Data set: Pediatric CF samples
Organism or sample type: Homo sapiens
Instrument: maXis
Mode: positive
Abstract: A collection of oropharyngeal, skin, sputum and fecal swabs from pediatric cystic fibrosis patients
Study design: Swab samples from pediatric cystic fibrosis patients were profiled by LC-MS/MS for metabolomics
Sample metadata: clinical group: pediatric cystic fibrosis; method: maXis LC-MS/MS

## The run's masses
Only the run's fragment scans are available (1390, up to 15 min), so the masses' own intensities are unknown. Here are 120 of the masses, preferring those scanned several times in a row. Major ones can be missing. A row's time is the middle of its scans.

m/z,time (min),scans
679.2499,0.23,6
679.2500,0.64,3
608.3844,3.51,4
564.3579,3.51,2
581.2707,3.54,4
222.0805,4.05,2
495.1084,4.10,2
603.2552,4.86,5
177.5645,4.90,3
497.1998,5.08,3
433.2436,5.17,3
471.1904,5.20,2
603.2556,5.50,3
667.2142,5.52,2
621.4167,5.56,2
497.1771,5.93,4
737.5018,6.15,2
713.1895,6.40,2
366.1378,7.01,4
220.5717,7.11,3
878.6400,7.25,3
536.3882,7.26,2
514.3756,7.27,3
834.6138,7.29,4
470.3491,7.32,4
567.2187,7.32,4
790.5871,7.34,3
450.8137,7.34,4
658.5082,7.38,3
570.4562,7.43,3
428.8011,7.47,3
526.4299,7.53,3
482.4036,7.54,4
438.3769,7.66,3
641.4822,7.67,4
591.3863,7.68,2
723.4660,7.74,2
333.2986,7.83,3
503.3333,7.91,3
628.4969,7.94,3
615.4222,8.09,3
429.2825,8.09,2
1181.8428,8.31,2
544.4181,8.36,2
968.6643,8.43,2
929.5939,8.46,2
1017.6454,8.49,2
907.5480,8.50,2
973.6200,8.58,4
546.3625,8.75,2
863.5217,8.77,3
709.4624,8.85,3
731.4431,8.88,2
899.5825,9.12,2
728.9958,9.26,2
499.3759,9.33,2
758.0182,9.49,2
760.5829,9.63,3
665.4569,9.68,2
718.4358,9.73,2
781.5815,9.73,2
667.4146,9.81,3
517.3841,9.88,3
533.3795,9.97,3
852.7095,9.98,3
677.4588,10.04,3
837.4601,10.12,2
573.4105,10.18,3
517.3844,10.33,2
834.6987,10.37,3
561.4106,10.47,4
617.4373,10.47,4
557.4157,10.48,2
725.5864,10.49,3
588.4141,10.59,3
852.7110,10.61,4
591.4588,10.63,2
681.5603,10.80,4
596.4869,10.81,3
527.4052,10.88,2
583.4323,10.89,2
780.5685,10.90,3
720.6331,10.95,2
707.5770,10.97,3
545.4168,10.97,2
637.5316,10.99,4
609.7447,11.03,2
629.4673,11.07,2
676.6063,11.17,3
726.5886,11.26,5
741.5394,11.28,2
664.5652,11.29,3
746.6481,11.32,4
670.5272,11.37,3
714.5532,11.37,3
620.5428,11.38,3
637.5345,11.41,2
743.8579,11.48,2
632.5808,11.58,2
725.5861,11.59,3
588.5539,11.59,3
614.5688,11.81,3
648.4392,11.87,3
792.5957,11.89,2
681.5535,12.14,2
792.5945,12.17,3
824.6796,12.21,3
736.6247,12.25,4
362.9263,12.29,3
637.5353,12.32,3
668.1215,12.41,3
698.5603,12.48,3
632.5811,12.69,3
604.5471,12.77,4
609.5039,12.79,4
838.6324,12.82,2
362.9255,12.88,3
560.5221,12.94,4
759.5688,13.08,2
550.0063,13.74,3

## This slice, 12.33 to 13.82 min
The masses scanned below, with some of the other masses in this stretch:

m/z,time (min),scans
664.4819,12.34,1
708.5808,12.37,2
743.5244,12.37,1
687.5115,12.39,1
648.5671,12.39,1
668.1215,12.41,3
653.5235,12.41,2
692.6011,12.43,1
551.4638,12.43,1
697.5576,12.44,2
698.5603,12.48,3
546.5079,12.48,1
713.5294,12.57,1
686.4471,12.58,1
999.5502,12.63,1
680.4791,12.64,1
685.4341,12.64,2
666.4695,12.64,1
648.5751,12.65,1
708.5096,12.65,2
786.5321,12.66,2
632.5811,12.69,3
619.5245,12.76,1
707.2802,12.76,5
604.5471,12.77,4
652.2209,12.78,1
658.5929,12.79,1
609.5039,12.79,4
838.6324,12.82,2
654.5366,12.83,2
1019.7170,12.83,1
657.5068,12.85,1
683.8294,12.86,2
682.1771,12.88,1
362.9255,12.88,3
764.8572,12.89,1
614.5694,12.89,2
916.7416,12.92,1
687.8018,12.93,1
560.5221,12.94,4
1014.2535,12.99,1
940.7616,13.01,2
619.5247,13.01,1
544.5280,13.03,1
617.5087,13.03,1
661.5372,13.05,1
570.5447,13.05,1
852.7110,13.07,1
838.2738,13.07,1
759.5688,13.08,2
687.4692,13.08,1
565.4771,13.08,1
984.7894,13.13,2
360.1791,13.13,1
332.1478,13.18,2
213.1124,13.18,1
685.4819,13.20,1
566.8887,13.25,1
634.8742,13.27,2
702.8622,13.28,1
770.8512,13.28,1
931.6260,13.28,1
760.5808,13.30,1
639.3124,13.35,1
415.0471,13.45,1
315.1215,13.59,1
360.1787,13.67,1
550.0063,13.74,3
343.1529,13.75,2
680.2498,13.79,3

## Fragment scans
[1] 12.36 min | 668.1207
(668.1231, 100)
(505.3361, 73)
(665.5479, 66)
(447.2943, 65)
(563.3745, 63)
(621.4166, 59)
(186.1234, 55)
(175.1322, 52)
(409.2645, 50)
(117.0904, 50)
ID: Formula: undetermined. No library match.

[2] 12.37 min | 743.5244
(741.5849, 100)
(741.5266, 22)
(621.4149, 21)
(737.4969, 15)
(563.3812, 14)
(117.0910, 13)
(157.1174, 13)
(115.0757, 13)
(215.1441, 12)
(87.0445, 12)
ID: Low-mass fragments fit 117.0910 C6H13O2+, 115.0757 C6H11O2+, 87.0445 C4H7O2+. Formula: undetermined. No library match.

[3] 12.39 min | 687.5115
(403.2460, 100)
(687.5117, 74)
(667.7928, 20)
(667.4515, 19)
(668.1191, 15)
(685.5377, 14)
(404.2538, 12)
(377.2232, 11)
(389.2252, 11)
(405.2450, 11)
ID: Formula: undetermined. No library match.

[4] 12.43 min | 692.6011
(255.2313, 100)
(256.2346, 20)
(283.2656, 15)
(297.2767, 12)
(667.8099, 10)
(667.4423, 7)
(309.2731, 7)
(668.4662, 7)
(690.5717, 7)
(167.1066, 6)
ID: Formula candidates: C39H82NO8+ 0.12. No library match.

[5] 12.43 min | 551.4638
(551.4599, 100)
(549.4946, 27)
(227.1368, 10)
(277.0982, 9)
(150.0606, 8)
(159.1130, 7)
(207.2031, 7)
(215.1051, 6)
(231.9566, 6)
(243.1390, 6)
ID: Best ion formula, uncertain: C32H64NaO5+. This ion alone may not settle the call.

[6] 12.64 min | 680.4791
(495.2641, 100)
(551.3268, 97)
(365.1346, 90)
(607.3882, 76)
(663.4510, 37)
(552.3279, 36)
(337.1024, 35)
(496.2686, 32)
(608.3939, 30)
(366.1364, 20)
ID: [M+NH4]+ of C42H63O4P, probably Tris(2,4-di-tert-butylphenyl)phosphate, CC(C)(C)c1ccc(OP(=O)(Oc2ccc(C(C)(C)C)cc2C(C)(C)C)Oc2ccc(C(C)(C)C)cc2C(C)(C)C)c(C(C)(C)C)c1. This scan alone may not settle the call.
Peaks: 495.2641 C30H40O4P+ | 551.3268 C34H48O4P+ | 607.3882 C38H56O4P+ (C4H11N lost) | 663.4510 C42H64O4P+ (NH3 lost)
Chance of each structure for C42H63O4P [M+NH4]+: Tris(2,4-di-tert-butylphenyl)phosphate, CC(C)(C)c1ccc(OP(=O)(Oc2ccc(C(C)(C)C)cc2C(C)(C)C)Oc2ccc(C(C)(C)C)cc2C(C)(C)C)c(C(C)(C)C)c1: 0.75 | other: 0.25

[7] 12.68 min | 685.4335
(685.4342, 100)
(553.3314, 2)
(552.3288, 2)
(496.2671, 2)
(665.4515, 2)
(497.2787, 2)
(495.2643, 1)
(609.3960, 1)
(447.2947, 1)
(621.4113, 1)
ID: Appears at about the same time as scan 6, and together they fit one molecule, C42H63O4P, as [M+NH4]+ there and [M+Na]+ here. The ion is then C42H63NaO4P+.

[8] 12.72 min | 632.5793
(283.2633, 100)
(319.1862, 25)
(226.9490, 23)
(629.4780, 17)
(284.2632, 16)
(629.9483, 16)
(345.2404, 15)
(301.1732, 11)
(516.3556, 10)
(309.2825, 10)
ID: Formula candidates: C37H78NO6+ 0.08. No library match.

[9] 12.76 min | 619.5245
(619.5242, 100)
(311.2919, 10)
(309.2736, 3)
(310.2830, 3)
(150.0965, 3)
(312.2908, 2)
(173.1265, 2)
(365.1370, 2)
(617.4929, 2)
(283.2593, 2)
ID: Best ion formula, uncertain: C39H71O5+. This scan alone may not settle the call.

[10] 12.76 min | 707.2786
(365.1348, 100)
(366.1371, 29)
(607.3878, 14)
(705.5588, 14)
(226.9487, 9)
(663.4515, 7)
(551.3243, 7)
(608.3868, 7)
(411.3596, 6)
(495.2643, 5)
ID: Best ion formula, uncertain: C40H44NaO10+. This scan alone may not settle the call.
Peaks: 365.1348 C20H22NaO5+

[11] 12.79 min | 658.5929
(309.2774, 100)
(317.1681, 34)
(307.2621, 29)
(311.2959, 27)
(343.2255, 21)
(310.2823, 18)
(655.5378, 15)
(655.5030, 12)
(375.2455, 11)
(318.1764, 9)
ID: Formula: undetermined. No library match.

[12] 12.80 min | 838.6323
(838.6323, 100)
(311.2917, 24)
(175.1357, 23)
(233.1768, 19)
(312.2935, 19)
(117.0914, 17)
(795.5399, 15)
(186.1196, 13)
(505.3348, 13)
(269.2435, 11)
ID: Best ion formula, uncertain: C46H89NNaO10+. This ion alone may not settle the call.

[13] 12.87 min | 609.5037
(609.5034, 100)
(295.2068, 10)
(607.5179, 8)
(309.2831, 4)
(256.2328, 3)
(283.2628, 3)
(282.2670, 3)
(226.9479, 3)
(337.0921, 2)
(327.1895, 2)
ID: Best ion formula, uncertain: C37H69O6+. This scan alone may not settle the call.

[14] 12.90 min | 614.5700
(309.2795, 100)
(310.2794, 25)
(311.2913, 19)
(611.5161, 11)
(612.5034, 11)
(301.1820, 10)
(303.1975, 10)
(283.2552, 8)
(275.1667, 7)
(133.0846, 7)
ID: Best ion formula, uncertain: C37H76NO5+.
Peaks: 309.2795 C20H37O2+

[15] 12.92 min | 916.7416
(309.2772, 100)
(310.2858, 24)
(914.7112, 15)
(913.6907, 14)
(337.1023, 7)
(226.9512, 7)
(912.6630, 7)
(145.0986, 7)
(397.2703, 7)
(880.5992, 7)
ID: Best ion formula, uncertain: C59H98NO6+.
Peaks: 309.2772 C20H37O2+

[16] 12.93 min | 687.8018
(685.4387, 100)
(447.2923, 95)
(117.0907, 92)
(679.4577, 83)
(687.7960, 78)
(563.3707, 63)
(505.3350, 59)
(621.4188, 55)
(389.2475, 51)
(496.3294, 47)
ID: Low-mass fragments fit 117.0907 C6H13O2+. Formula: undetermined. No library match.

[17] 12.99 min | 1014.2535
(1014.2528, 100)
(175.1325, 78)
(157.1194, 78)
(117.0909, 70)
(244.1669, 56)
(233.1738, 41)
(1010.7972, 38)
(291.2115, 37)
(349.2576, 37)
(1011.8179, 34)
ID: Low-mass fragments fit 117.0909 C6H13O2+. Formula: undetermined. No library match.

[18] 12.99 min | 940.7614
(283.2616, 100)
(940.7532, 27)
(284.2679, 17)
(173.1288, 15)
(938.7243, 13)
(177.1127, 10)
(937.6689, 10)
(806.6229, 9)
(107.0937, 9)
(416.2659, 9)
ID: Formula: undetermined. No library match.

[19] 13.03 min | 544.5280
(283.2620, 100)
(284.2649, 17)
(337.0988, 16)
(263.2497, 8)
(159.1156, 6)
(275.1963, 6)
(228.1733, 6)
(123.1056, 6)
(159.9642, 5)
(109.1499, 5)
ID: Likely formula C33H66O4 ([M+NH4]+, ion C33H70NO4+).
Peaks: 159.1156 C12H15+ | 283.2620 C18H35O2+

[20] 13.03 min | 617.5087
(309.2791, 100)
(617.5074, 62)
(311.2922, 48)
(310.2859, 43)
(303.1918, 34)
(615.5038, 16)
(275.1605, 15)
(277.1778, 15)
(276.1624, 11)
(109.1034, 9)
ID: Formula candidates: C34H69N2O7+ 0.27. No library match.

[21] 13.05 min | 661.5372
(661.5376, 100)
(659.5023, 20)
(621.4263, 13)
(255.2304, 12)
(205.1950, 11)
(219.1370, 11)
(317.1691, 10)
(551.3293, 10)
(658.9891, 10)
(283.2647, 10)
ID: Best ion formula, uncertain: C39H74NaO6+. This scan alone may not settle the call.

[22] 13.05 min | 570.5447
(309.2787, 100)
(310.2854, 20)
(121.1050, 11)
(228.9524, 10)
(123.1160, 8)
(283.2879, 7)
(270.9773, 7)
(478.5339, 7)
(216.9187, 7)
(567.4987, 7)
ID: Best ion formula, uncertain: C35H72NO4+.
Peaks: 123.1160 C9H15+ | 309.2787 C20H37O2+ | 478.5339 C33H68N+ (C2H4O4 lost)

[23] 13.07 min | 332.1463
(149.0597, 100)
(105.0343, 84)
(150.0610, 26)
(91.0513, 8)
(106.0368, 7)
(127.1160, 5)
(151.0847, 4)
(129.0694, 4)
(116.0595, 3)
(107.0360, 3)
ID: Best ion formula, uncertain: C18H22NO5+. This scan alone may not settle the call.

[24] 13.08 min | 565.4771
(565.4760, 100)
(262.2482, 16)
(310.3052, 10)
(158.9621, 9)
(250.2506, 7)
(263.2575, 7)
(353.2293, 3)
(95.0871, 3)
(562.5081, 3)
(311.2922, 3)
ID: Best ion formula, uncertain: C33H66NaO5+. This ion alone may not settle the call.

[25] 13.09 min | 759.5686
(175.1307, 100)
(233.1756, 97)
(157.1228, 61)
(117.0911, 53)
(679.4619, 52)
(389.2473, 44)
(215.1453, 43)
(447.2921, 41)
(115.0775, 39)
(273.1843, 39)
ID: Best ion formula, uncertain: C42H81NO8P+. What was isolated is the M+1 isotope of that ion.

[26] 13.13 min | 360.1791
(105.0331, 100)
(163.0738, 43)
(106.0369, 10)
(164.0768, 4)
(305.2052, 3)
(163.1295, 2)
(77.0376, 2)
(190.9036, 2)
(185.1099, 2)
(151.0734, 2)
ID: Best ion formula, uncertain: C20H26NO5+.
Peaks: 105.0331 C7H5O+
Chance of each structure for C20H22O5 [M+NH4]+: Di(propylene glycol) dibenzoate, CC(COCC(C)OC(=O)c1ccccc1)OC(=O)c1ccccc1: 0.29 | 2-(2-benzoyloxypropoxy)propyl benzoate, CC(COC(=O)c1ccccc1)OCC(C)OC(=O)c1ccccc1: 0.19 | 2-(1-benzoyloxypropan-2-yloxy)propyl benzoate, CC(COC(=O)c1ccccc1)OC(C)COC(=O)c1ccccc1: 0.06 | 3-(3-benzoyloxypropoxy)propyl benzoate, O=C(OCCCOCCCOC(=O)c1ccccc1)c1ccccc1: 0.04 | other: 0.42

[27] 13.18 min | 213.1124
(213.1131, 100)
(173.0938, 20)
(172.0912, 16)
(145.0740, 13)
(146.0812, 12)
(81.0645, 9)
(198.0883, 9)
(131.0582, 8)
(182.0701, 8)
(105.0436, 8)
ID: Best ion formula, uncertain: C12H13N4+. This scan alone may not settle the call.

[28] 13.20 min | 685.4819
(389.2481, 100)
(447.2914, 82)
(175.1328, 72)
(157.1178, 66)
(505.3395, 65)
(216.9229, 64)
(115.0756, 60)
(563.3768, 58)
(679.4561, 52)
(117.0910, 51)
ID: Low-mass fragments fit 117.0910 C6H13O2+, 115.0756 C6H11O2+. Formula: undetermined. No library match.

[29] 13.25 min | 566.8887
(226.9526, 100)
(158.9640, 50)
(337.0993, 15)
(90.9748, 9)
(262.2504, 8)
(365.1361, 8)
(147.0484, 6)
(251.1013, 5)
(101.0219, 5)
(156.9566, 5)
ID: Reads as salt cluster ion.

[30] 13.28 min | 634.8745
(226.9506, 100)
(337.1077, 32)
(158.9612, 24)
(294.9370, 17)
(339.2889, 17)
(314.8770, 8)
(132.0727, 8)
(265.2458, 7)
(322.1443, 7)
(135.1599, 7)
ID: Reads as salt cluster ion. This scan alone may not settle the call.

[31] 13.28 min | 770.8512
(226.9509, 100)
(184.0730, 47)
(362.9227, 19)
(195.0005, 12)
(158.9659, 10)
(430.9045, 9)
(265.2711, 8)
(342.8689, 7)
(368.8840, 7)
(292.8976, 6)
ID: Reads as salt cluster ion. This scan alone may not settle the call.

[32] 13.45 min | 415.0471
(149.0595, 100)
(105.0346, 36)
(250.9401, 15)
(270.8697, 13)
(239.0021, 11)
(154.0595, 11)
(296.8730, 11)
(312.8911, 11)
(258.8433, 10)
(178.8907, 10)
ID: Best ion formula, uncertain: C15H16ClN4O6S+.
Peaks: 149.0595 C9H9O2+ | 239.0021 C10H8ClN2OS+ | 250.9401 C7H4ClO6S+
Chance of each structure for C15H15ClN4O6S [M+H]+: CCOC(=O)c1ccccc1S(=O)(=O)NC(=O)Nc1nc(Cl)cc(OC)n1: 0.50 | other: 0.50

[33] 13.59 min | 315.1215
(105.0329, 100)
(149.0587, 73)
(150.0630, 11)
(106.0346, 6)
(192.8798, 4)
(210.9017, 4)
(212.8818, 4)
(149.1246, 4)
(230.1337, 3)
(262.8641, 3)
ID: Likely Diethylene glycol dibenzoate, O=C(OCCOCCOC(=O)c1ccccc1)c1ccccc1 or a close isomer (C18H18O5, [M+H]+). Likely class: Benzene and substituted derivatives.
Peaks: 105.0329 C7H5O+ | 149.0587 C9H9O2+
Chance of each structure for C18H18O5 [M+H]+: Diethylene glycol dibenzoate, O=C(OCCOCCOC(=O)c1ccccc1)c1ccccc1: 0.35 | other: 0.65

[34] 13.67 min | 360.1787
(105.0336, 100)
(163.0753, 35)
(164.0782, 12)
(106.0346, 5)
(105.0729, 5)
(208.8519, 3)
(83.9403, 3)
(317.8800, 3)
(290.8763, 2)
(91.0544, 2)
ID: Best ion formula, uncertain: C20H26NO5+. This scan alone may not settle the call.
Peaks: 105.0336 C7H5O+ | 163.0753 C10H11O2+

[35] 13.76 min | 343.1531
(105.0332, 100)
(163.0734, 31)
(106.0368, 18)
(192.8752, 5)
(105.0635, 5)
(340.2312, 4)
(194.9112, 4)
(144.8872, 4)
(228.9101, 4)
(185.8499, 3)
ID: Likely Di(propylene glycol) dibenzoate, CC(COCC(C)OC(=O)c1ccccc1)OC(=O)c1ccccc1 or a close isomer (C20H22O5, [M+H]+). Likely class: Benzene and substituted derivatives.
Peaks: 105.0332 C7H5O+
Chance of each structure for C20H22O5 [M+H]+: Di(propylene glycol) dibenzoate, CC(COCC(C)OC(=O)c1ccccc1)OC(=O)c1ccccc1: 0.43 | 3-(2-benzoyloxypropoxy)propyl benzoate, CC(COCCCOC(=O)c1ccccc1)OC(=O)c1ccccc1: 0.12 | 2-(2-benzoyloxypropoxy)propyl benzoate, CC(COC(=O)c1ccccc1)OCC(C)OC(=O)c1ccccc1: 0.08 | other: 0.37

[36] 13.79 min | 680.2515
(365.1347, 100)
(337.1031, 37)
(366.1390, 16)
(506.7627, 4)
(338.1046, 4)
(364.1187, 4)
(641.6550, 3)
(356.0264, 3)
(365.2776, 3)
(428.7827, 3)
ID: Formula candidates: C30H43NNaO15+ 0.17. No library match.

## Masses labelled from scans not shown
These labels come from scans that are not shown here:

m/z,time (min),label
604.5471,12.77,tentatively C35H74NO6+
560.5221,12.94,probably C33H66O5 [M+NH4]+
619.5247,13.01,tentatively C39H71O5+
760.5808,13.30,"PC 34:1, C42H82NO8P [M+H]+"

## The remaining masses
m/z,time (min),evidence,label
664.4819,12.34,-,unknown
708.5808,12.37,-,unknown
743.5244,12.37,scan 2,unknown
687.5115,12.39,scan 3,unknown
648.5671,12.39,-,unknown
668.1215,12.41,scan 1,unknown
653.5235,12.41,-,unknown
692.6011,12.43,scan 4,unknown
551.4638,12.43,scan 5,tentatively C32H64NaO5+
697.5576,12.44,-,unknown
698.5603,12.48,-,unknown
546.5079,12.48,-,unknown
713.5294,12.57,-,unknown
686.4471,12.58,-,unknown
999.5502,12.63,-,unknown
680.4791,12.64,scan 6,"likely Tris(2,4-di-tert-butylphenyl)phosphate, C42H63O4P [M+NH4]+, usually a lab contaminant"
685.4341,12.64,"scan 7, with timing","probably [M+Na]+ of the molecule that gives 680.4791 (likely Tris(2,4-di-tert-butylphenyl)phosphate), usually a lab contaminant"
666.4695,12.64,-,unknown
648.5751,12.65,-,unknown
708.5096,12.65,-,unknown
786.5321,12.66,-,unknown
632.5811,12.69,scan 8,unknown
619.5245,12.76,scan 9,tentatively C39H71O5+
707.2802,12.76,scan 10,tentatively C40H44NaO10+
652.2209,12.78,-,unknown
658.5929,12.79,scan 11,unknown
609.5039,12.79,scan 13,tentatively C37H69O6+
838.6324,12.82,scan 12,tentatively C46H89NNaO10+
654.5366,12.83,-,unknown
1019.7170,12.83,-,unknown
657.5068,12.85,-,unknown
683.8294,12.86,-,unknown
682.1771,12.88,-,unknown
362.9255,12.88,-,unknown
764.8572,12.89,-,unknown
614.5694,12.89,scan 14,tentatively C37H76NO5+
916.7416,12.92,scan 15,tentatively C59H98NO6+
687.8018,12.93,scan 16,unknown
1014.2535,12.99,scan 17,unknown
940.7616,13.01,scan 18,unknown
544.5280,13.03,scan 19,probably C33H66O4 [M+NH4]+
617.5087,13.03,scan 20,unknown
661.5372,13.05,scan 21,tentatively C39H74NaO6+
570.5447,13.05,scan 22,tentatively C35H72NO4+
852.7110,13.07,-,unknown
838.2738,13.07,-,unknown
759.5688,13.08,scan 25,perhaps an isotope peak of C42H81NO8P+
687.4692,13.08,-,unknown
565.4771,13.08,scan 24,tentatively C33H66NaO5+
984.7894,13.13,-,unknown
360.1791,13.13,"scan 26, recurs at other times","tentatively C20H26NO5+ (perhaps background, or a peak's tail)"
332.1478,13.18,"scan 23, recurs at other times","tentatively C18H22NO5+ (perhaps background, or a peak's tail)"
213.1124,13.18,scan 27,tentatively C12H13N4+
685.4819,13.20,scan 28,unknown
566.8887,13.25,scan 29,probably a salt cluster ion
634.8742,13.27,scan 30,probably a salt cluster ion
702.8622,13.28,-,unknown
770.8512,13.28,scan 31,probably a salt cluster ion
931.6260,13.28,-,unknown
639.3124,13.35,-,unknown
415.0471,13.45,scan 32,tentatively C15H16ClN4O6S+
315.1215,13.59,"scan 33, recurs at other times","likely Diethylene glycol dibenzoate or an isomer, C18H18O5 [M+H]+, usually a lab contaminant (perhaps background, or a peak's tail)"
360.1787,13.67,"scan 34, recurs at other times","tentatively C20H26NO5+ (perhaps background, or a peak's tail)"
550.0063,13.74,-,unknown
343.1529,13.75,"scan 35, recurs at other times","likely Di(propylene glycol) dibenzoate or an isomer, C20H22O5 [M+H]+, usually a lab contaminant (perhaps background, or a peak's tail)"
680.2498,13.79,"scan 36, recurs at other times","unknown (perhaps background, or a peak's tail)"

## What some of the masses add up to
- At 12.64 min, 2 masses probably come from one molecule, likely Tris(2,4-di-tert-butylphenyl)phosphate (C42H63O4P), usually a lab contaminant: 680.4791 [M+NH4]+ and 685.4341 [M+Na]+.